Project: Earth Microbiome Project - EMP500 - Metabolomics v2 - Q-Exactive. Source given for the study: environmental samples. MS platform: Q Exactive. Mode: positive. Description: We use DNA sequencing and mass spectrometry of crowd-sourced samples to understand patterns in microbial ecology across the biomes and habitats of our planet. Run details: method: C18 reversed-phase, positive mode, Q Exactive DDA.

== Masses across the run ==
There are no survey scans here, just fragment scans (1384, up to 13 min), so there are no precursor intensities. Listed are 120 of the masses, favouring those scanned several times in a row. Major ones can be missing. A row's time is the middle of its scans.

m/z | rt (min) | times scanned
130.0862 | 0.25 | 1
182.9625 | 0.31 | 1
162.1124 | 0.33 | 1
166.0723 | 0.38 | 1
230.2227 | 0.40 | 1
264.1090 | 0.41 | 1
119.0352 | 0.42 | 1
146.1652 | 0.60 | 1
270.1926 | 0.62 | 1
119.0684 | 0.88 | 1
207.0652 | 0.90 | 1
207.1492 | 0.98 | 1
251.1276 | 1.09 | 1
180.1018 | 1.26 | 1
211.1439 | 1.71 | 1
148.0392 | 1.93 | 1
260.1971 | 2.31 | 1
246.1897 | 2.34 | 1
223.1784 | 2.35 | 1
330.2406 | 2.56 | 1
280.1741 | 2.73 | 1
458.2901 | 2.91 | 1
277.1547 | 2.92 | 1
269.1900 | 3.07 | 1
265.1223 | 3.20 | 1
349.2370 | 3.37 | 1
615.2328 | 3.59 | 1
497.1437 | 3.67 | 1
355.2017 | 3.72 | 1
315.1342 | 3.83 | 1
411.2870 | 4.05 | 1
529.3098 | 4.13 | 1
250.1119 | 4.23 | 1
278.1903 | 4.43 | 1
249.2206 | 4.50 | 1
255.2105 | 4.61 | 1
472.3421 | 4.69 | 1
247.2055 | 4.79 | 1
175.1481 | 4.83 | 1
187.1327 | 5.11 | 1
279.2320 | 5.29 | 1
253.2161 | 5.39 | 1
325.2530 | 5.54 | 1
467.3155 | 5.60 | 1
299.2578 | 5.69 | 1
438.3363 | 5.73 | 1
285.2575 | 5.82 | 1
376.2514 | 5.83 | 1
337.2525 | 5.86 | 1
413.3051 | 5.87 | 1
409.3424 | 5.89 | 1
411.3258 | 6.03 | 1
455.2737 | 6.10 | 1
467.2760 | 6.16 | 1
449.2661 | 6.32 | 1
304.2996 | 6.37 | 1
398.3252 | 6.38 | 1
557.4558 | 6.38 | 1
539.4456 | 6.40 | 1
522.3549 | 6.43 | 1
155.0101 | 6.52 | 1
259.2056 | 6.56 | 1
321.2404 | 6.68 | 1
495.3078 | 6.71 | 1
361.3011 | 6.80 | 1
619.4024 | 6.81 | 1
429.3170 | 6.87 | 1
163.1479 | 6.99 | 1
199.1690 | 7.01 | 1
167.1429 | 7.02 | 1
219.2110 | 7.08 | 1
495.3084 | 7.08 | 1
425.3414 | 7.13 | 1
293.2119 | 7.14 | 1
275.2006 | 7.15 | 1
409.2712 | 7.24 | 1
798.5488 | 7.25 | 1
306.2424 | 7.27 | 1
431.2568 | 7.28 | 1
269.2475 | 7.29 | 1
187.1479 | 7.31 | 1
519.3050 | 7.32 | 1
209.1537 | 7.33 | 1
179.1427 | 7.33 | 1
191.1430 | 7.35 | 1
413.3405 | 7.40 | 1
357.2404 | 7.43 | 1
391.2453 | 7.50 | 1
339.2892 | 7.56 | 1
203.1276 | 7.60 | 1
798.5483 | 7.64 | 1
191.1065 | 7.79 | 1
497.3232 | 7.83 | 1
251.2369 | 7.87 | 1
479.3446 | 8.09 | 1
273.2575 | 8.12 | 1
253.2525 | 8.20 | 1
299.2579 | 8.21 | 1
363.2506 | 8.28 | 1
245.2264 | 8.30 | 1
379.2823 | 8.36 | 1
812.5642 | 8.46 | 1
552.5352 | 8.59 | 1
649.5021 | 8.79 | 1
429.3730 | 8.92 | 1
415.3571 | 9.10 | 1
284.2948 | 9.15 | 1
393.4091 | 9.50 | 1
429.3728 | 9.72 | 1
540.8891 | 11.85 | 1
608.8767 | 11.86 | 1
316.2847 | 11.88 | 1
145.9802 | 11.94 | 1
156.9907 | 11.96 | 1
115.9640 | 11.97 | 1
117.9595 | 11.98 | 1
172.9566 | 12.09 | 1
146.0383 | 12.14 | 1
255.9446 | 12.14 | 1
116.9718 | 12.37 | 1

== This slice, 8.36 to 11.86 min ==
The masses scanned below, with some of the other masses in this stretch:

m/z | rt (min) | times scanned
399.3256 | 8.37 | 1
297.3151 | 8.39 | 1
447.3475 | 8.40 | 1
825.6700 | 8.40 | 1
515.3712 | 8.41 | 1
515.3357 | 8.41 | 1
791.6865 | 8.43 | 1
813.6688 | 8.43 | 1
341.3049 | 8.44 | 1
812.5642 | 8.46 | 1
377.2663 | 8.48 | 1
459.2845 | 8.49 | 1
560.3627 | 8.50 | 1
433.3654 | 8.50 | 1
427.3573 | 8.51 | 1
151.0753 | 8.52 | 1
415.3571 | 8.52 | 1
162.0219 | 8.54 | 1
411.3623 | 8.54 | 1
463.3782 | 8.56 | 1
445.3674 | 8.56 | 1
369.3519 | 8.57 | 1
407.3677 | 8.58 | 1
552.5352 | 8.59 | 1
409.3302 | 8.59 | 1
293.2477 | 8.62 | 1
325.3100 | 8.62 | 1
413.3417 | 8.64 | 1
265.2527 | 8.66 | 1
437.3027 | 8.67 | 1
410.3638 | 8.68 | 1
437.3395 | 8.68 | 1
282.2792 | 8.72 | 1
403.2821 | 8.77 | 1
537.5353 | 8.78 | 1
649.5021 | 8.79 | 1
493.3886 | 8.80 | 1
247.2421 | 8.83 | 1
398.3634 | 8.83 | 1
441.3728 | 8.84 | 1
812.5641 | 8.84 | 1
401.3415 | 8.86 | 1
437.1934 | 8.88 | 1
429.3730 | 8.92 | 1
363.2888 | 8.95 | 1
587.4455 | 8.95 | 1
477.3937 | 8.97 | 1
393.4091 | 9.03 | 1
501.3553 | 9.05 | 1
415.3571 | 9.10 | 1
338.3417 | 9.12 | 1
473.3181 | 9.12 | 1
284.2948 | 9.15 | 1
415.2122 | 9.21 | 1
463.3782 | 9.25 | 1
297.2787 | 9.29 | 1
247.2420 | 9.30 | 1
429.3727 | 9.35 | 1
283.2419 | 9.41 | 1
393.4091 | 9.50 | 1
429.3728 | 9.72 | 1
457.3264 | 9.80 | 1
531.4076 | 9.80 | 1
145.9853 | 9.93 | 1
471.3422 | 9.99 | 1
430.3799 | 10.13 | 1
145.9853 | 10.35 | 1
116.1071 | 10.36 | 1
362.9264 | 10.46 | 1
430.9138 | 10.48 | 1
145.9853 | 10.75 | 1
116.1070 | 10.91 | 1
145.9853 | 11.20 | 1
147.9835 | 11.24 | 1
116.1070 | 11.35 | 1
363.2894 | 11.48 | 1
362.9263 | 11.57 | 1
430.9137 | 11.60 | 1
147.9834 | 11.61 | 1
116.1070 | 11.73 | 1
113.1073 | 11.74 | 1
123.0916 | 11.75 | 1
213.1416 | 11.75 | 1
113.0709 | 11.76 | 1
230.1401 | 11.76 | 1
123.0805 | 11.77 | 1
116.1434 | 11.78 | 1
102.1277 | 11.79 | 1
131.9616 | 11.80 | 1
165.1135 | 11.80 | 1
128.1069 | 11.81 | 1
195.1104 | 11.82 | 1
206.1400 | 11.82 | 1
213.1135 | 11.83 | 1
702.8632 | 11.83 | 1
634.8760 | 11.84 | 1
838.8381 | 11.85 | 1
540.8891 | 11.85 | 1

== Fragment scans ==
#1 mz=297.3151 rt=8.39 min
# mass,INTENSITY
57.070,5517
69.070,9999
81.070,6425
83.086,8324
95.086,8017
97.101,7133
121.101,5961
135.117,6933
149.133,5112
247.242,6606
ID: Tentative composition C20H41O+. Confidence 0.78.
Assigned peaks:
- 57.070: C4H9+
- 69.070: C5H9+
- 81.070: C6H9+
- 83.086: C6H11+
- 95.086: C7H11+
- 97.101: C7H13+

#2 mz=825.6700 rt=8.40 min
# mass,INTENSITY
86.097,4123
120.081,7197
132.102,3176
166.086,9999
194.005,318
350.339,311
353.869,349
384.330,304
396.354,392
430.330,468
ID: Fragments with one fitting formula: 166.086 C9H12NO2+, 132.102 C6H14NO2+, 120.081 C8H10N+, 86.097 C5H12N+. Formula: undetermined. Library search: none.

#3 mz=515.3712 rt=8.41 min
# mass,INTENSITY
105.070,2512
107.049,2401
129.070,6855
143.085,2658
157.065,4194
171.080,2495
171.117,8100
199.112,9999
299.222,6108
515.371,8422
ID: Fragments with one fitting formula: 171.117 C13H15+, 143.085 C11H11+, 129.070 C10H9+, 107.049 C7H7O+, 105.070 C8H9+. Formula: undetermined. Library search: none.

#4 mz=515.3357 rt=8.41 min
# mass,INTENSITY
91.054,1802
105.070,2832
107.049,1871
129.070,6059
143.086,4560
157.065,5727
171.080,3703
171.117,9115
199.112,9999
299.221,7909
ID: Fragments with one fitting formula: 171.117 C13H15+, 143.086 C11H11+, 129.070 C10H9+, 107.049 C7H7O+, 105.070 C8H9+, 91.054 C7H7+. Formula candidates: C31H47O6+, score 0.50. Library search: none.

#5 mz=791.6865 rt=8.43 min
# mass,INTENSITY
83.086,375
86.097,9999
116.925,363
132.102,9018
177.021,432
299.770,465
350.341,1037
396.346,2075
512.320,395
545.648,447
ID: Composition C48H91N2O6+; not identified further. Confidence 0.98. Likely class: Carboxylic acids and derivatives.
Assigned peaks:
- 86.097: C5H12N+
- 132.102: C6H14NO2+
- 350.341: C23H44NO+

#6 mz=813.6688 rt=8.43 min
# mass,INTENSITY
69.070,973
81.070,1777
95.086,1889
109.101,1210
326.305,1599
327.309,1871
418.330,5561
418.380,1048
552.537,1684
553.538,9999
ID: Composition C48H90N2NaO6+; not identified further. This ion alone may not settle the call. Confidence 0.96.
Assigned peaks:
- 69.070: C5H9+
- 81.070: C6H9+
- 95.086: C7H11+
- 109.101: C8H13+
- 326.305: C20H40NO2+
- 418.330: C24H45NNaO3+
- 418.380: C28H50O2+•
- 552.537: C38H68N2+•

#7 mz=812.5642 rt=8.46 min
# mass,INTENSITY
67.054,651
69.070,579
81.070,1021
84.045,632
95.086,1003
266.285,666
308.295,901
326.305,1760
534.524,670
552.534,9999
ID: A weak lead: PI-Cer 35:0;O3, C41H82NO12P, [M+H]+. Confidence 0.56.
Assigned peaks:
- 67.054: C5H7+
- 69.070: C5H9+
- 81.070: C6H9+
- 84.045: C4H6NO+
- 95.086: C7H11+
- 266.285: C18H36N+
- 308.295: C20H38NO+
- 326.305: C20H40NO2+
- 534.524: C35H68NO2+
- 552.534: C35H70NO3+

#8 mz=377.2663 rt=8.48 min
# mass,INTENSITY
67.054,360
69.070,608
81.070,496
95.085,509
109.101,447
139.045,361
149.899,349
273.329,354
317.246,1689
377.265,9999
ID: Tentative composition C21H38NaO4+. Confidence 0.56.
Ranked candidates for C21H38O4 [M+Na]+:
- Methyl acetyl ricinoleate, CCCCCCC(CC=CCCCCCCCC(=O)OC)OC(C)=O, p=0.06
- 15-(2-methyl-1,3-dioxolan-2-yl)pentadec-9-en-5-yl acetate, CCCCC(CCCC=CCCCCCC1(C)OCCO1)OC(C)=O, p=0.03
- CCCC=CCCCCC(=O)OC(CCCCC)CCCCC(=O)O (in silico), p=0.03
- none of these, p=0.88
Assigned peaks:
- 67.054: C5H7+
- 69.070: C5H9+
- 81.070: C6H9+
- 95.085: C7H11+
- 109.101: C8H13+
- 317.246: C19H34NaO2+
- 377.265: C21H38NaO4+ precursor

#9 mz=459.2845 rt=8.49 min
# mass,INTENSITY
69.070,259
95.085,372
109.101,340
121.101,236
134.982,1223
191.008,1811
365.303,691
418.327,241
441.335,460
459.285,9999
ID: C22H45NaO6P+; most likely C22H45O6P as [M+Na]+. No structure assigned. A better scan would help confirm this. Confidence 0.87.
Ranked candidates for C22H45O6P [M+Na]+:
- CCCCCCCCCCCCCCCCCC1OCC(COP(=O)(O)OC)O1 (in silico), p=0.15
- none of these, p=0.85
Assigned peaks:
- 69.070: C5H9+
- 95.085: C7H11+
- 109.101: C8H13+
- 134.982: CH5NaO4P+
- 191.008: C4H9NaO5P+
- 365.303: C21H42NaO3+
- 459.285: C22H45NaO6P+ precursor

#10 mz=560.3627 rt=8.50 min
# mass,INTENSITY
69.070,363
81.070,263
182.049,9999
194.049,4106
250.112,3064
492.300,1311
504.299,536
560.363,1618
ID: Losses from the precursor: C5H8 to 492.300. Formula candidates: C29H56NO5P2+, score 0.24. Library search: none.

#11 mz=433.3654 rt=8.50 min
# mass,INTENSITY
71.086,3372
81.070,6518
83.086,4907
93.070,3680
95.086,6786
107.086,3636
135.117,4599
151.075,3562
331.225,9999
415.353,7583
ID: Fragments with one fitting formula: 151.075 C9H11O2+, 107.086 C8H11+, 95.086 C7H11+, 93.070 C7H9+, 83.086 C6H11+, 81.070 C6H9+, 71.086 C5H11+. Formula: undetermined. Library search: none.

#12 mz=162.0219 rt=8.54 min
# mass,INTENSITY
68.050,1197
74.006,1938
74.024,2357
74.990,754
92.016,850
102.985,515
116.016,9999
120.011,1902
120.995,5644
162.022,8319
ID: Composition C5H8NO3S+; not identified further. Confidence 1.00. Likely class: Carboxylic acids and derivatives.
Assigned peaks:
- 68.050: C4H6N+
- 74.006: C2H4NS+
- 74.024: C2H4NO2+
- 74.990: C2H3OS+
- 92.016: C2H6NOS+
- 102.985: C3H3O2S+
- 116.016: C4H6NOS+
- 120.011: C3H6NO2S+
- 120.995: C3H5O3S+
- 162.022: C5H8NO3S+ precursor

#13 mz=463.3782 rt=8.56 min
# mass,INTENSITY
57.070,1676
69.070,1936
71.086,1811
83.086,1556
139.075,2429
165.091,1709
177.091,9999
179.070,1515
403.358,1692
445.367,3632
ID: Composition C29H51O4+; not identified further. Confidence 0.99.
Assigned peaks:
- 57.070: C4H9+
- 69.070: C5H9+
- 71.086: C5H11+
- 83.086: C6H11+
- 139.075: C8H11O2+
- 165.091: C10H13O2+
- 177.091: C11H13O2+
- 179.070: C10H11O3+
- 403.358: C27H47O2+
- 445.367: C29H49O3+

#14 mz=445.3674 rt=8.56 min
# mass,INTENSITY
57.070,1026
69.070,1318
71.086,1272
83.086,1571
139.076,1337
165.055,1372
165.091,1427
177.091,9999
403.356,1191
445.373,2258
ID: Composition C29H49O3+; not identified further. Confidence 1.00. Likely class: Prenol lipids.
Assigned peaks:
- 57.070: C4H9+
- 69.070: C5H9+
- 71.086: C5H11+
- 83.086: C6H11+
- 139.076: C8H11O2+
- 165.055: C9H9O3+
- 165.091: C10H13O2+
- 177.091: C11H13O2+
- 403.356: C27H47O2+

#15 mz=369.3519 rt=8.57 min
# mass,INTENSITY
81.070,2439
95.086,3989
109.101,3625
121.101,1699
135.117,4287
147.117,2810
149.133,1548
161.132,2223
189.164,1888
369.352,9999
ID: Composition C27H45+; not identified further. Confidence 1.00. Likely class: Steroids and steroid derivatives.
Assigned peaks:
- 81.070: C6H9+
- 95.086: C7H11+
- 109.101: C8H13+
- 147.117: C11H15+
- 149.133: C11H17+
- 161.132: C12H17+
- 189.164: C14H21+
- 369.352: C27H45+ precursor

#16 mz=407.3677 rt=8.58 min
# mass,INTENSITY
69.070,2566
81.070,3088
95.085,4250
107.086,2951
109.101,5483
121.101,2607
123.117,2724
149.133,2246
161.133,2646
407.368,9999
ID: Composition C30H47+; not identified further. Confidence 0.97.
Assigned peaks:
- 69.070: C5H9+
- 81.070: C6H9+
- 95.085: C7H11+
- 107.086: C8H11+
- 109.101: C8H13+
- 123.117: C9H15+
- 149.133: C11H17+
- 161.133: C12H17+
- 407.368: C30H47+ precursor

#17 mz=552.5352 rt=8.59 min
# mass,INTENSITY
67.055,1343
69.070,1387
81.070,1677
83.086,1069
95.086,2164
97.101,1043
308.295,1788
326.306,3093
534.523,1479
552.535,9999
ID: A weak lead: Cer 35:0;O3, C35H71NO4, [M+H-H2O]+. Confidence 0.54.
Assigned peaks:
- 67.055: C5H7+
- 69.070: C5H9+
- 81.070: C6H9+
- 83.086: C6H11+
- 95.086: C7H11+
- 97.101: C7H13+
- 308.295: C20H38NO+
- 326.306: C20H40NO2+
- 534.523: C35H68NO2+
- 552.535: C35H70NO3+ precursor

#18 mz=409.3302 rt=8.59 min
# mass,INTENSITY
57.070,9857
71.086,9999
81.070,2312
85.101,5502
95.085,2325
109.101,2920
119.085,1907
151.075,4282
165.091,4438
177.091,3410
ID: Composition C25H45O4+; not identified further. A better scan would help confirm this. Confidence 0.95.
Assigned peaks:
- 57.070: C4H9+
- 71.086: C5H11+
- 81.070: C6H9+
- 85.101: C6H13+
- 95.085: C7H11+
- 109.101: C8H13+
- 119.085: C9H11+
- 151.075: C9H11O2+
- 165.091: C10H13O2+
- 177.091: C11H13O2+

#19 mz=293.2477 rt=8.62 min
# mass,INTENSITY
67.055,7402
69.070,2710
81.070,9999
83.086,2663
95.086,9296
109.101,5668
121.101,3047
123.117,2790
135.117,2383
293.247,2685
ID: A weak lead: FA 18:3 methyl ester, C19H32O2, [M+H]+. Confidence 0.58.
Assigned peaks:
- 67.055: C5H7+
- 69.070: C5H9+
- 81.070: C6H9+
- 83.086: C6H11+
- 95.086: C7H11+
- 109.101: C8H13+
- 123.117: C9H15+
- 293.247: C19H33O2+ precursor

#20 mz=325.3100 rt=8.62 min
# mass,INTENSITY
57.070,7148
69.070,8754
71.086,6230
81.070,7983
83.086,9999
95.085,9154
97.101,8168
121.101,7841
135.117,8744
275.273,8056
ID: Composition C21H41O2+; not identified further. Confidence 0.95.
Assigned peaks:
- 57.070: C4H9+
- 69.070: C5H9+
- 71.086: C5H11+
- 81.070: C6H9+
- 83.086: C6H11+
- 95.085: C7H11+
- 97.101: C7H13+
- 275.273: C20H35+

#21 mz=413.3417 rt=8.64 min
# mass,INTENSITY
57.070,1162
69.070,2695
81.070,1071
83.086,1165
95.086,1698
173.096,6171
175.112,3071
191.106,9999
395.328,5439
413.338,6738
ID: Fragments with one fitting formula: 95.086 C7H11+, 83.086 C6H11+, 81.070 C6H9+, 69.070 C5H9+, 57.070 C4H9+. Formula: undetermined. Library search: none.

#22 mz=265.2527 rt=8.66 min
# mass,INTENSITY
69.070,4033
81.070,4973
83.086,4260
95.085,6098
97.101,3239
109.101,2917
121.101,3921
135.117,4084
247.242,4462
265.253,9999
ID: FA 18:1, C18H34O2, [M+H-H2O]+ (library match). Class: fatty acid.
Assigned peaks:
- 69.070: C5H9+
- 81.070: C6H9+
- 83.086: C6H11+
- 95.085: C7H11+
- 97.101: C7H13+
- 109.101: C8H13+
- 247.242: C18H31+
- 265.253: C18H33O+ precursor

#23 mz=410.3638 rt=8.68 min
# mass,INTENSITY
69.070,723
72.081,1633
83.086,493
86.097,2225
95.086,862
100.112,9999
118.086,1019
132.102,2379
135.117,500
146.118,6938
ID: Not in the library, but it fragments like FA 18:1 amide of norvaline offset by +28.0313 = +C2H4. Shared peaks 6, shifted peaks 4. Likely C25H47NO3, observed as [M+H]+. Likely change: C2H4 more (chain two carbons longer, or two methyls). The link is tentative.
Assigned peaks:
- 69.070: C5H9+
- 72.081: C4H10N+
- 83.086: C6H11+
- 86.097: C5H12N+
- 95.086: C7H11+
- 100.112: C6H14N+
- 118.086: C5H12NO2+
- 132.102: C6H14NO2+
- 146.118: C7H16NO2+

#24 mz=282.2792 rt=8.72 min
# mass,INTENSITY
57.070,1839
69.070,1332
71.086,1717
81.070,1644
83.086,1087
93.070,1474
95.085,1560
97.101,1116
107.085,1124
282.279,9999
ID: Composition C18H36NO+; not identified further. Possibly formed in the source. Confidence 1.00.
Assigned peaks:
- 57.070: C4H9+
- 69.070: C5H9+
- 71.086: C5H11+
- 81.070: C6H9+
- 83.086: C6H11+
- 93.070: C7H9+
- 95.085: C7H11+
- 97.101: C7H13+
- 107.085: C8H11+
- 282.279: C18H36NO+ precursor

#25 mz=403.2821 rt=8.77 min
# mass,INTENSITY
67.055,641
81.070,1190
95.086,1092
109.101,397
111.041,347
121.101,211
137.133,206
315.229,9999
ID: C23H40NaO4+; most likely C23H40O4 as [M+Na]+. No structure assigned. Confidence 0.95.
Assigned peaks:
- 67.055: C5H7+
- 81.070: C6H9+
- 95.086: C7H11+
- 315.229: C19H32NaO2+

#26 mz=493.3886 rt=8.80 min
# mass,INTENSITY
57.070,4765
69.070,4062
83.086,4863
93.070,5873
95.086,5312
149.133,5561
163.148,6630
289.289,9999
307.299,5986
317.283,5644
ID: Tentative composition C30H53O5+. Confidence 0.85.
Assigned peaks:
- 57.070: C4H9+
- 69.070: C5H9+
- 83.086: C6H11+
- 93.070: C7H9+
- 95.086: C7H11+
- 149.133: C11H17+
- 163.148: C12H19+
- 289.289: C21H37+
- 307.299: C21H39O+
- 317.283: C22H37O+

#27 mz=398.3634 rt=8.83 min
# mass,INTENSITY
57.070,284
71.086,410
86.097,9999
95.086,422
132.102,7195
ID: Level 2: C24H47NO3 | [M+H]+ | CCCCCCCCCCCCCCCCCC(=O)NC(CC(C)C)C(=O)O Chain, branch and double-bond positions are not determined.
Assigned peaks:
- 71.086: C5H11+
- 86.097: C5H12N+
- 95.086: C7H11+
- 132.102: C6H14NO2+

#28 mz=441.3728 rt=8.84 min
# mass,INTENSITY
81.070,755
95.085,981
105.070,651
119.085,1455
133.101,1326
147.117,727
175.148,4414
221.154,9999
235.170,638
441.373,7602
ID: Composition C30H49O2+; not identified further. Confidence 1.00. Likely class: Prenol lipids.
Assigned peaks:
- 81.070: C6H9+
- 95.085: C7H11+
- 105.070: C8H9+
- 119.085: C9H11+
- 133.101: C10H13+
- 147.117: C11H15+
- 175.148: C13H19+
- 221.154: C14H21O2+
- 235.170: C15H23O2+
- 441.373: C30H49O2+ precursor

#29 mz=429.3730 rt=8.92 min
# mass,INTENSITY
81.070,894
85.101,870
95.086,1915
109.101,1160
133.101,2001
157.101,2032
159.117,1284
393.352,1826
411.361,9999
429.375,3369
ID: C29H49O2+; most likely C29H48O2 as [M+H]+. No structure assigned. Confidence 0.73. Likely class: Steroids and steroid derivatives.
Ranked candidates for C29H48O2 [M+H]+:
- 6alpha-hydroxystigmast-4-en-3-one, CCC(CCC(C)C1CCC2C3CC(O)C4=CC(=O)CCC4(C)C3CCC12C)C(C)C, p=0.06
- CCC(CCC(C)C1CCC2C3C(=O)C=C4CC(O)CCC4(C)C3CCC12C)C(C)C, p=0.06
- none of these, p=0.88
Assigned peaks:
- 81.070: C6H9+
- 85.101: C6H13+
- 95.086: C7H11+
- 109.101: C8H13+
- 133.101: C10H13+
- 157.101: C12H13+
- 159.117: C12H15+
- 393.352: C29H45+
- 411.361: C29H47O+
- 429.375: C29H49O2+ precursor

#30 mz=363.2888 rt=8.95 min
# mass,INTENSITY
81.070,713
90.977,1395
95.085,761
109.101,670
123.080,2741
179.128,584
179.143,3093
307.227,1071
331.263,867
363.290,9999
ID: Composition C23H39O3+; not identified further. Confidence 1.00. Likely class: Fatty Acyls.
Assigned peaks:
- 81.070: C6H9+
- 95.085: C7H11+
- 109.101: C8H13+
- 123.080: C8H11O+
- 179.143: C12H19O+
- 307.227: C19H31O3+
- 331.263: C22H35O2+
- 363.290: C23H39O3+ precursor

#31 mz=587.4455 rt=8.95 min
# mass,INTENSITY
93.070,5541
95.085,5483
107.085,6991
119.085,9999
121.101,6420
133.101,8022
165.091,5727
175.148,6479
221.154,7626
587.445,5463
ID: Level 3: related to the [M+H]+ ion of Antheraxanthin, CC(C=CC=C(C)C=CC1=C(C)CC(O)CC1(C)C)=CC=CC=C(C)C=CC=C(C)C=CC12OC1(C)CC(O)CC2(C)C, with +H2 (+2.0157 Da). (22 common, 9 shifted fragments) Formula C40H58O3, [M+H]+. The scaffold is a hypothesis.
Assigned peaks:
- 93.070: C7H9+
- 95.085: C7H11+
- 107.085: C8H11+
- 119.085: C9H11+
- 133.101: C10H13+
- 165.091: C10H13O2+
- 175.148: C13H19+
- 221.154: C14H21O2+
- 587.445: C40H59O3+ precursor

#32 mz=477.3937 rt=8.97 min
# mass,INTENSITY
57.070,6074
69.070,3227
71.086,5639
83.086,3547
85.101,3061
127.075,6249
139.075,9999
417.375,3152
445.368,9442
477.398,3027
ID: Composition C30H53O4+; not identified further. Confidence 0.98.
Assigned peaks:
- 57.070: C4H9+
- 69.070: C5H9+
- 71.086: C5H11+
- 83.086: C6H11+
- 85.101: C6H13+
- 127.075: C7H11O2+
- 139.075: C8H11O2+
- 445.368: C29H49O3+
- 477.398: C30H53O4+ precursor

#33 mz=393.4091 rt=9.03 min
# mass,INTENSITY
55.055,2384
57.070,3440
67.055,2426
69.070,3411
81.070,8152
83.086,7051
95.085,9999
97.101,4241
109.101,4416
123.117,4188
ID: Tentative composition C27H53O+. Confidence 0.71.
Ranked candidates for C27H52O [M+H]+:
- CCCCCCCCCCCCCCCCCCCCCCCC=CC(C)=O (in silico), p=0.08
- C=CCC(=O)CCCCCCCCCCCCCCCCCCCCCCC (in silico), p=0.03
- none of these, p=0.89
Assigned peaks:
- 55.055: C4H7+
- 57.070: C4H9+
- 67.055: C5H7+
- 69.070: C5H9+
- 81.070: C6H9+
- 83.086: C6H11+
- 95.085: C7H11+
- 97.101: C7H13+
- 109.101: C8H13+
- 123.117: C9H15+

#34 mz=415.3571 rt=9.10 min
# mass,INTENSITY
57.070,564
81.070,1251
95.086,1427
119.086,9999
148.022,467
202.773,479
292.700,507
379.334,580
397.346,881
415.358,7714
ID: Composition C28H47O2+; not identified further. Confidence 1.00. Likely class: Steroids and steroid derivatives.
Ranked candidates for C28H46O2 [M+H]+:
- C=C1C(=CC=C2CCCC3(C)C2CCC3C(C)CCC(C)C(C)C)CC(O)CC1O, p=0.10
- CCC(CCCC1CCC2C3C(=O)C=C4CC(O)CCC4(C)C3CCC12C)C(C)C, p=0.06
- CC(CCCC(C)(C)C)C1CCC2C3C(=O)C=C4CC(O)CCC4(C)C3CCC12C, p=0.06
- 7-Ketocampesterol, CC(C)C(C)CCC(C)C1CCC2C3C(=O)C=C4CC(O)CCC4(C)C3CCC12C, p=0.03
- none of these, p=0.75
Assigned peaks:
- 57.070: C4H9+
- 81.070: C6H9+
- 95.086: C7H11+
- 119.086: C9H11+
- 397.346: C28H45O+
- 415.358: C28H47O2+ precursor

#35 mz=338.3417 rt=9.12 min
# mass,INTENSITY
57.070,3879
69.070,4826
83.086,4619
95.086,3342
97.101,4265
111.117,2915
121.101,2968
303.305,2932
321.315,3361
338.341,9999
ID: C22H43NO, seen as [M+H]+: FA 22:1 amide.
Assigned peaks:
- 57.070: C4H9+
- 69.070: C5H9+
- 83.086: C6H11+
- 95.086: C7H11+
- 97.101: C7H13+
- 111.117: C8H15+
- 303.305: C22H39+
- 321.315: C22H41O+
- 338.341: C22H44NO+ precursor

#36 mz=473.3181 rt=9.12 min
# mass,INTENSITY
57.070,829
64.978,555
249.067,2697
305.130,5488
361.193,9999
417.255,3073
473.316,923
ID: C29H46O3P+; most likely C29H45O3P as [M+H]+. No structure assigned. Confidence 0.92.
Ranked candidates for C29H45O3P [M+H]+:
- CC(C)(C)c1ccc(OP(C)(=O)Oc2ccc(C(C)(C)C)cc2C(C)(C)C)c(C(C)(C)C)c1, p=0.25
- bis(2,4-ditert-butylphenyl) methyl phosphite, COP(Oc1ccc(C(C)(C)C)cc1C(C)(C)C)Oc1ccc(C(C)(C)C)cc1C(C)(C)C, p=0.14
- Cc1cc(C(C)(C)C)c(OP(O)Oc2ccc(C(C)(C)C)cc2C(C)(C)C)c(C(C)(C)C)c1, p=0.11
- none of these, p=0.50
Assigned peaks:
- 57.070: C4H9+
- 249.067: C13H14O3P+
- 305.130: C17H22O3P+
- 361.193: C21H30O3P+
- 417.255: C25H38O3P+
- 473.316: C29H46O3P+ precursor

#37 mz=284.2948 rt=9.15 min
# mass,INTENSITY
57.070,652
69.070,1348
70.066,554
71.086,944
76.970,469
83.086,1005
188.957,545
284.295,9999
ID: Composition C18H38NO+; not identified further. Confidence 1.00.
Assigned peaks:
- 57.070: C4H9+
- 69.070: C5H9+
- 70.066: C4H8N+
- 71.086: C5H11+
- 83.086: C6H11+
- 284.295: C18H38NO+ precursor

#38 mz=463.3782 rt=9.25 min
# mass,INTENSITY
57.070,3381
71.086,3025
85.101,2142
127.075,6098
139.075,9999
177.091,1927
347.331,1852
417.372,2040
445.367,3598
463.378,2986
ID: Composition C29H51O4+; not identified further. Confidence 0.98.
Assigned peaks:
- 57.070: C4H9+
- 71.086: C5H11+
- 85.101: C6H13+
- 127.075: C7H11O2+
- 139.075: C8H11O2+
- 177.091: C11H13O2+
- 347.331: C24H43O+
- 417.372: C28H49O2+
- 445.367: C29H49O3+
- 463.378: C29H51O4+ precursor

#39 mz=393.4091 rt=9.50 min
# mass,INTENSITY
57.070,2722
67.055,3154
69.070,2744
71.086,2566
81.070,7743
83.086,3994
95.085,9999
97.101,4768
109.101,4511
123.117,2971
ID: Tentative composition C27H53O+. Confidence 0.71.
Ranked candidates for C27H52O [M+H]+:
- CCCCCCCCCCCCCCCCCCCCCCCC=CC(C)=O (in silico), p=0.08
- C=CCC(=O)CCCCCCCCCCCCCCCCCCCCCCC (in silico), p=0.03
- none of these, p=0.89
Assigned peaks:
- 57.070: C4H9+
- 67.055: C5H7+
- 69.070: C5H9+
- 71.086: C5H11+
- 81.070: C6H9+
- 83.086: C6H11+
- 95.085: C7H11+
- 97.101: C7H13+
- 109.101: C8H13+
- 123.117: C9H15+

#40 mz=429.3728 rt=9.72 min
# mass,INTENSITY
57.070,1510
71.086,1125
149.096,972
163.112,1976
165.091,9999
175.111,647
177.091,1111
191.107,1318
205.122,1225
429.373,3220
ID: Composition C29H49O2+; not identified further. Confidence 0.99. Likely class: Prenol lipids.
Ranked candidates:
- Cc1c(C)c2c(c(C)c1O)C=CC(C)(CCCC(C)CCCC(C)CCCC(C)C)O2 as [M+H]+, p=0.12
- Tocopherylquinone, CC1=C(C)C(=O)C(CCC(C)(O)CCCC(C)CCCC(C)CCCC(C)C)=C(C)C1=O as [M+H-H2O]+, p=0.09
- Cc1c(C)c2c(c(C)c1O)CCC(C)(CCCC(C)CCCC(C)CCCC(C)(C)O)O2 as [M+H-H2O]+, p=0.04
- 13-hydroxy-alpha-tocopherol, Cc1c(C)c2c(c(C)c1O)CCC(C)(CCCC(C)CCCC(C)CCCC(C)CO)O2 as [M+H-H2O]+, p=0.03
- none of these, p=0.72
Assigned peaks:
- 57.070: C4H9+
- 71.086: C5H11+
- 149.096: C10H13O+
- 163.112: C11H15O+
- 165.091: C10H13O2+
- 175.111: C12H15O+
- 177.091: C11H13O2+
- 191.107: C12H15O2+
- 205.122: C13H17O2+
- 429.373: C29H49O2+ precursor

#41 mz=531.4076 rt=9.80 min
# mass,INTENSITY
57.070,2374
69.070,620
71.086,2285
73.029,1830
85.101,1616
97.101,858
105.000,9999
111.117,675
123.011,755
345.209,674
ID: Level 3: C30H58O5S | [M+H]+ | CCCCCCCCCCCCOC(=O)CCSCCC(=O)OCCCCCCC(O)CCCCC or isomer The spectrum does not place double bonds or branches. (Organic acids and derivatives > Carboxylic acids and derivatives).
Assigned peaks:
- 71.086: C5H11+
- 73.029: C3H5O2+
- 85.101: C6H13+
- 97.101: C7H13+
- 105.000: C3H5O2S+
- 111.117: C8H15+
- 123.011: C3H7O3S+
- 345.209: C18H33O4S+

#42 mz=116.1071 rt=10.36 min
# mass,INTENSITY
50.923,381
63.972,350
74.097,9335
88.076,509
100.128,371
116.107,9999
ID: Composition C6H14NO+; not identified further. Confidence 1.00. Likely class: Carboxylic acids and derivatives.
Assigned peaks:
- 74.097: C4H12N+
- 88.076: C4H10NO+
- 116.107: C6H14NO+ precursor

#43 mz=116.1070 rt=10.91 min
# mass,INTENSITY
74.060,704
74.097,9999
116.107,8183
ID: Composition C6H14NO+; not identified further. Confidence 1.00. Likely class: Carboxylic acids and derivatives.
Assigned peaks:
- 74.060: C3H8NO+
- 74.097: C4H12N+
- 116.107: C6H14NO+ precursor

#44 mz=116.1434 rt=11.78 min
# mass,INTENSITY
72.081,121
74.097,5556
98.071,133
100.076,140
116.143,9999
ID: C7H18N+; most likely C7H17N as [M+H]+. No structure assigned. Confidence 0.96. Likely class: Organonitrogen compounds.
Assigned peaks:
- 74.097: C4H12N+
- 116.143: C7H18N+ precursor

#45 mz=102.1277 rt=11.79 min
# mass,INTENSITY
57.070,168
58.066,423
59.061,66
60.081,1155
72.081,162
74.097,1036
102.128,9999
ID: Composition C6H16N+; not identified further. Confidence 1.00.
Assigned peaks:
- 57.070: C4H9+
- 58.066: C3H8N+
- 60.081: C3H10N+
- 72.081: C4H10N+
- 74.097: C4H12N+
- 102.128: C6H16N+ precursor

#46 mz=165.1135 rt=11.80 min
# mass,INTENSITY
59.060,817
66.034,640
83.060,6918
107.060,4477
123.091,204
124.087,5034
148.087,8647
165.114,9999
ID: Composition C8H13N4+; not identified further. Confidence 1.00.
Assigned peaks:
- 59.060: C2H7N2+
- 66.034: C4H4N+
- 83.060: C4H7N2+
- 107.060: C6H7N2+
- 124.087: C6H10N3+
- 148.087: C8H10N3+
- 165.114: C8H13N4+ precursor

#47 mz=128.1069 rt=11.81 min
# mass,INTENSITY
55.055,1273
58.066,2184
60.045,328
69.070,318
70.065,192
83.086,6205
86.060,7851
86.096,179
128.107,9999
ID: C7H14NO+; most likely C7H13NO as [M+H]+. No structure assigned. Confidence 0.92.
Assigned peaks:
- 55.055: C4H7+
- 58.066: C3H8N+
- 60.045: C2H6NO+
- 69.070: C5H9+
- 83.086: C6H11+
- 86.060: C4H8NO+
- 128.107: C7H14NO+ precursor

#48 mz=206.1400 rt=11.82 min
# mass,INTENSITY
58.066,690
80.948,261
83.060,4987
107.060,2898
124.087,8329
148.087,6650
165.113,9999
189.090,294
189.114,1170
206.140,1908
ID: Composition C10H16N5+; not identified further. Confidence 1.00.
Assigned peaks:
- 58.066: C3H8N+
- 83.060: C4H7N2+
- 107.060: C6H7N2+
- 124.087: C6H10N3+
- 148.087: C8H10N3+
- 165.113: C8H13N4+
- 189.114: C10H13N4+
- 206.140: C10H16N5+ precursor

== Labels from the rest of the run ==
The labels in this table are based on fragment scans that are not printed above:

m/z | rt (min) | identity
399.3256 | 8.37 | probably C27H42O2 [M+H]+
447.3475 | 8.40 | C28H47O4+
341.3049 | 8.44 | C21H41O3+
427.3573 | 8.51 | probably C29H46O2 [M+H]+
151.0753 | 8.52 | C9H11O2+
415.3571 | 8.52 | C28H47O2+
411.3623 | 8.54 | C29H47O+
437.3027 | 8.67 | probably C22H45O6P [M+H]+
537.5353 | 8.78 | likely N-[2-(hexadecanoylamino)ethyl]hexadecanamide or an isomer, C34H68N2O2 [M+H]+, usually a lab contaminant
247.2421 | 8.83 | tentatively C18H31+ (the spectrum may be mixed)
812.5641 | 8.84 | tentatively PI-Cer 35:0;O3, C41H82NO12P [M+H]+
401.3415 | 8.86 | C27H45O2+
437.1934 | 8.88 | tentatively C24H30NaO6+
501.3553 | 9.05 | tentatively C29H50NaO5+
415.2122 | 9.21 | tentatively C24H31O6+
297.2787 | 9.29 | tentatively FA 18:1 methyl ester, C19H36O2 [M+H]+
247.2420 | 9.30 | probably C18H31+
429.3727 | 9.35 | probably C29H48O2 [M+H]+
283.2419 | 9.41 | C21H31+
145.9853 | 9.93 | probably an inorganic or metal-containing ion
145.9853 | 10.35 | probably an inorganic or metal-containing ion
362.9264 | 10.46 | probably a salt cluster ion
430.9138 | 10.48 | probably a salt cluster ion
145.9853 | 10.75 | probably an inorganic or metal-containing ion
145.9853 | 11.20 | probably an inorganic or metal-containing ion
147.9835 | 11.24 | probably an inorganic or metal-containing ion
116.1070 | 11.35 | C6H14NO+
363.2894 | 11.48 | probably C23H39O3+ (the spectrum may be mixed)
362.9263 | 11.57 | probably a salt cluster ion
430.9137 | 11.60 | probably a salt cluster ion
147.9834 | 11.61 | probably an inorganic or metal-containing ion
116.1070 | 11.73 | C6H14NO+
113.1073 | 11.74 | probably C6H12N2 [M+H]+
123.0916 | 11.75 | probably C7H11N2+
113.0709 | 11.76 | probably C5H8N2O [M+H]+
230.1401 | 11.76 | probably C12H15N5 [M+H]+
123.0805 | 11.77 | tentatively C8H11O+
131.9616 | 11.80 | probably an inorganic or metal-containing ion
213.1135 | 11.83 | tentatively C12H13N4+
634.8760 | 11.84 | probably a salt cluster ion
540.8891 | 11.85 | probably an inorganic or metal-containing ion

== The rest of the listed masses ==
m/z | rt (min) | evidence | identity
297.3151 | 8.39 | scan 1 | tentatively C20H41O+
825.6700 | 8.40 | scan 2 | unlabelled
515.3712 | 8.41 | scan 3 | unlabelled
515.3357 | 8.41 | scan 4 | unlabelled
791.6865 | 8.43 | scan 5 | C48H91N2O6+
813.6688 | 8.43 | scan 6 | probably C48H90N2NaO6+
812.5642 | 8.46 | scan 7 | tentatively PI-Cer 35:0;O3, C41H82NO12P [M+H]+
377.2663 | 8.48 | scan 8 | tentatively C21H38NaO4+
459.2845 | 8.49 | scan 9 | probably C22H45O6P [M+Na]+
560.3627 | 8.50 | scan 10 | unlabelled
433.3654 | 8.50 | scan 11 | unlabelled
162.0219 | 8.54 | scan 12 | C5H8NO3S+
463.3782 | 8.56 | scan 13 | C29H51O4+
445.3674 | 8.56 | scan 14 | C29H49O3+
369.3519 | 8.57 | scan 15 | C27H45+
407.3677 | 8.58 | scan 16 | C30H47+
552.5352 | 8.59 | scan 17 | tentatively Cer 35:0;O3, C35H71NO4 [M+H-H2O]+
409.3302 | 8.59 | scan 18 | probably C25H45O4+
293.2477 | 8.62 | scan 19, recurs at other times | tentatively FA 18:3 methyl ester, C19H32O2 [M+H]+ (perhaps background, or a peak's tail)
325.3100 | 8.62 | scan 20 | C21H41O2+
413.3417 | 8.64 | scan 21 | unlabelled
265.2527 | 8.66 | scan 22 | putatively FA 18:1, C18H34O2 [M+H-H2O]+
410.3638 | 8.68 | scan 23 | probably C25H47NO3 [M+H]+
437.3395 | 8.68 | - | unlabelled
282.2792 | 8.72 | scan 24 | C18H36NO+
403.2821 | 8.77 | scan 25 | probably C23H40O4 [M+Na]+
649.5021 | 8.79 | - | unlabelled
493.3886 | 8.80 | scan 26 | tentatively C30H53O5+
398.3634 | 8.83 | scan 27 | putatively CCCCCCCCCCCCCCCCCC(=O)NC(CC(C)C)C(=O)O or an isomer, C24H47NO3 [M+H]+
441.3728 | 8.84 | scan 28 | C30H49O2+
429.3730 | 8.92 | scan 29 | probably C29H48O2 [M+H]+
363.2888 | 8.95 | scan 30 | C23H39O3+
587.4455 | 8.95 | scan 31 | probably C40H58O3 [M+H]+
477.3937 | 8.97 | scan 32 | C30H53O4+
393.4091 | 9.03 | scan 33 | tentatively C27H53O+
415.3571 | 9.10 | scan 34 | C28H47O2+
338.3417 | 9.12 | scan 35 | putatively FA 22:1 amide, C22H43NO [M+H]+, usually a lab contaminant
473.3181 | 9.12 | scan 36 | probably C29H45O3P [M+H]+
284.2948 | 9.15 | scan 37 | C18H38NO+
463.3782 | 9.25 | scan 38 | C29H51O4+
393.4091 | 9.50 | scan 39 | tentatively C27H53O+
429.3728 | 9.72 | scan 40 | C29H49O2+
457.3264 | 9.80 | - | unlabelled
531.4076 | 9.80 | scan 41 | tentatively CCCCCCCCCCCCOC(=O)CCSCCC(=O)OCCCCCCC(O)CCCCC or an isomer, C30H58O5S [M+H]+, usually a lab contaminant
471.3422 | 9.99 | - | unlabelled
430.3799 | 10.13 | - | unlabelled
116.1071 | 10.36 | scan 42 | C6H14NO+
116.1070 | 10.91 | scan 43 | C6H14NO+
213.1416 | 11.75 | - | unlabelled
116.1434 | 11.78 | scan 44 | probably C7H17N [M+H]+
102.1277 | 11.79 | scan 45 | C6H16N+
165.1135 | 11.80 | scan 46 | C8H13N4+
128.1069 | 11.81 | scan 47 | probably C7H13NO [M+H]+
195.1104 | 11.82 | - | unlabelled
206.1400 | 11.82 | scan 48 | C10H16N5+
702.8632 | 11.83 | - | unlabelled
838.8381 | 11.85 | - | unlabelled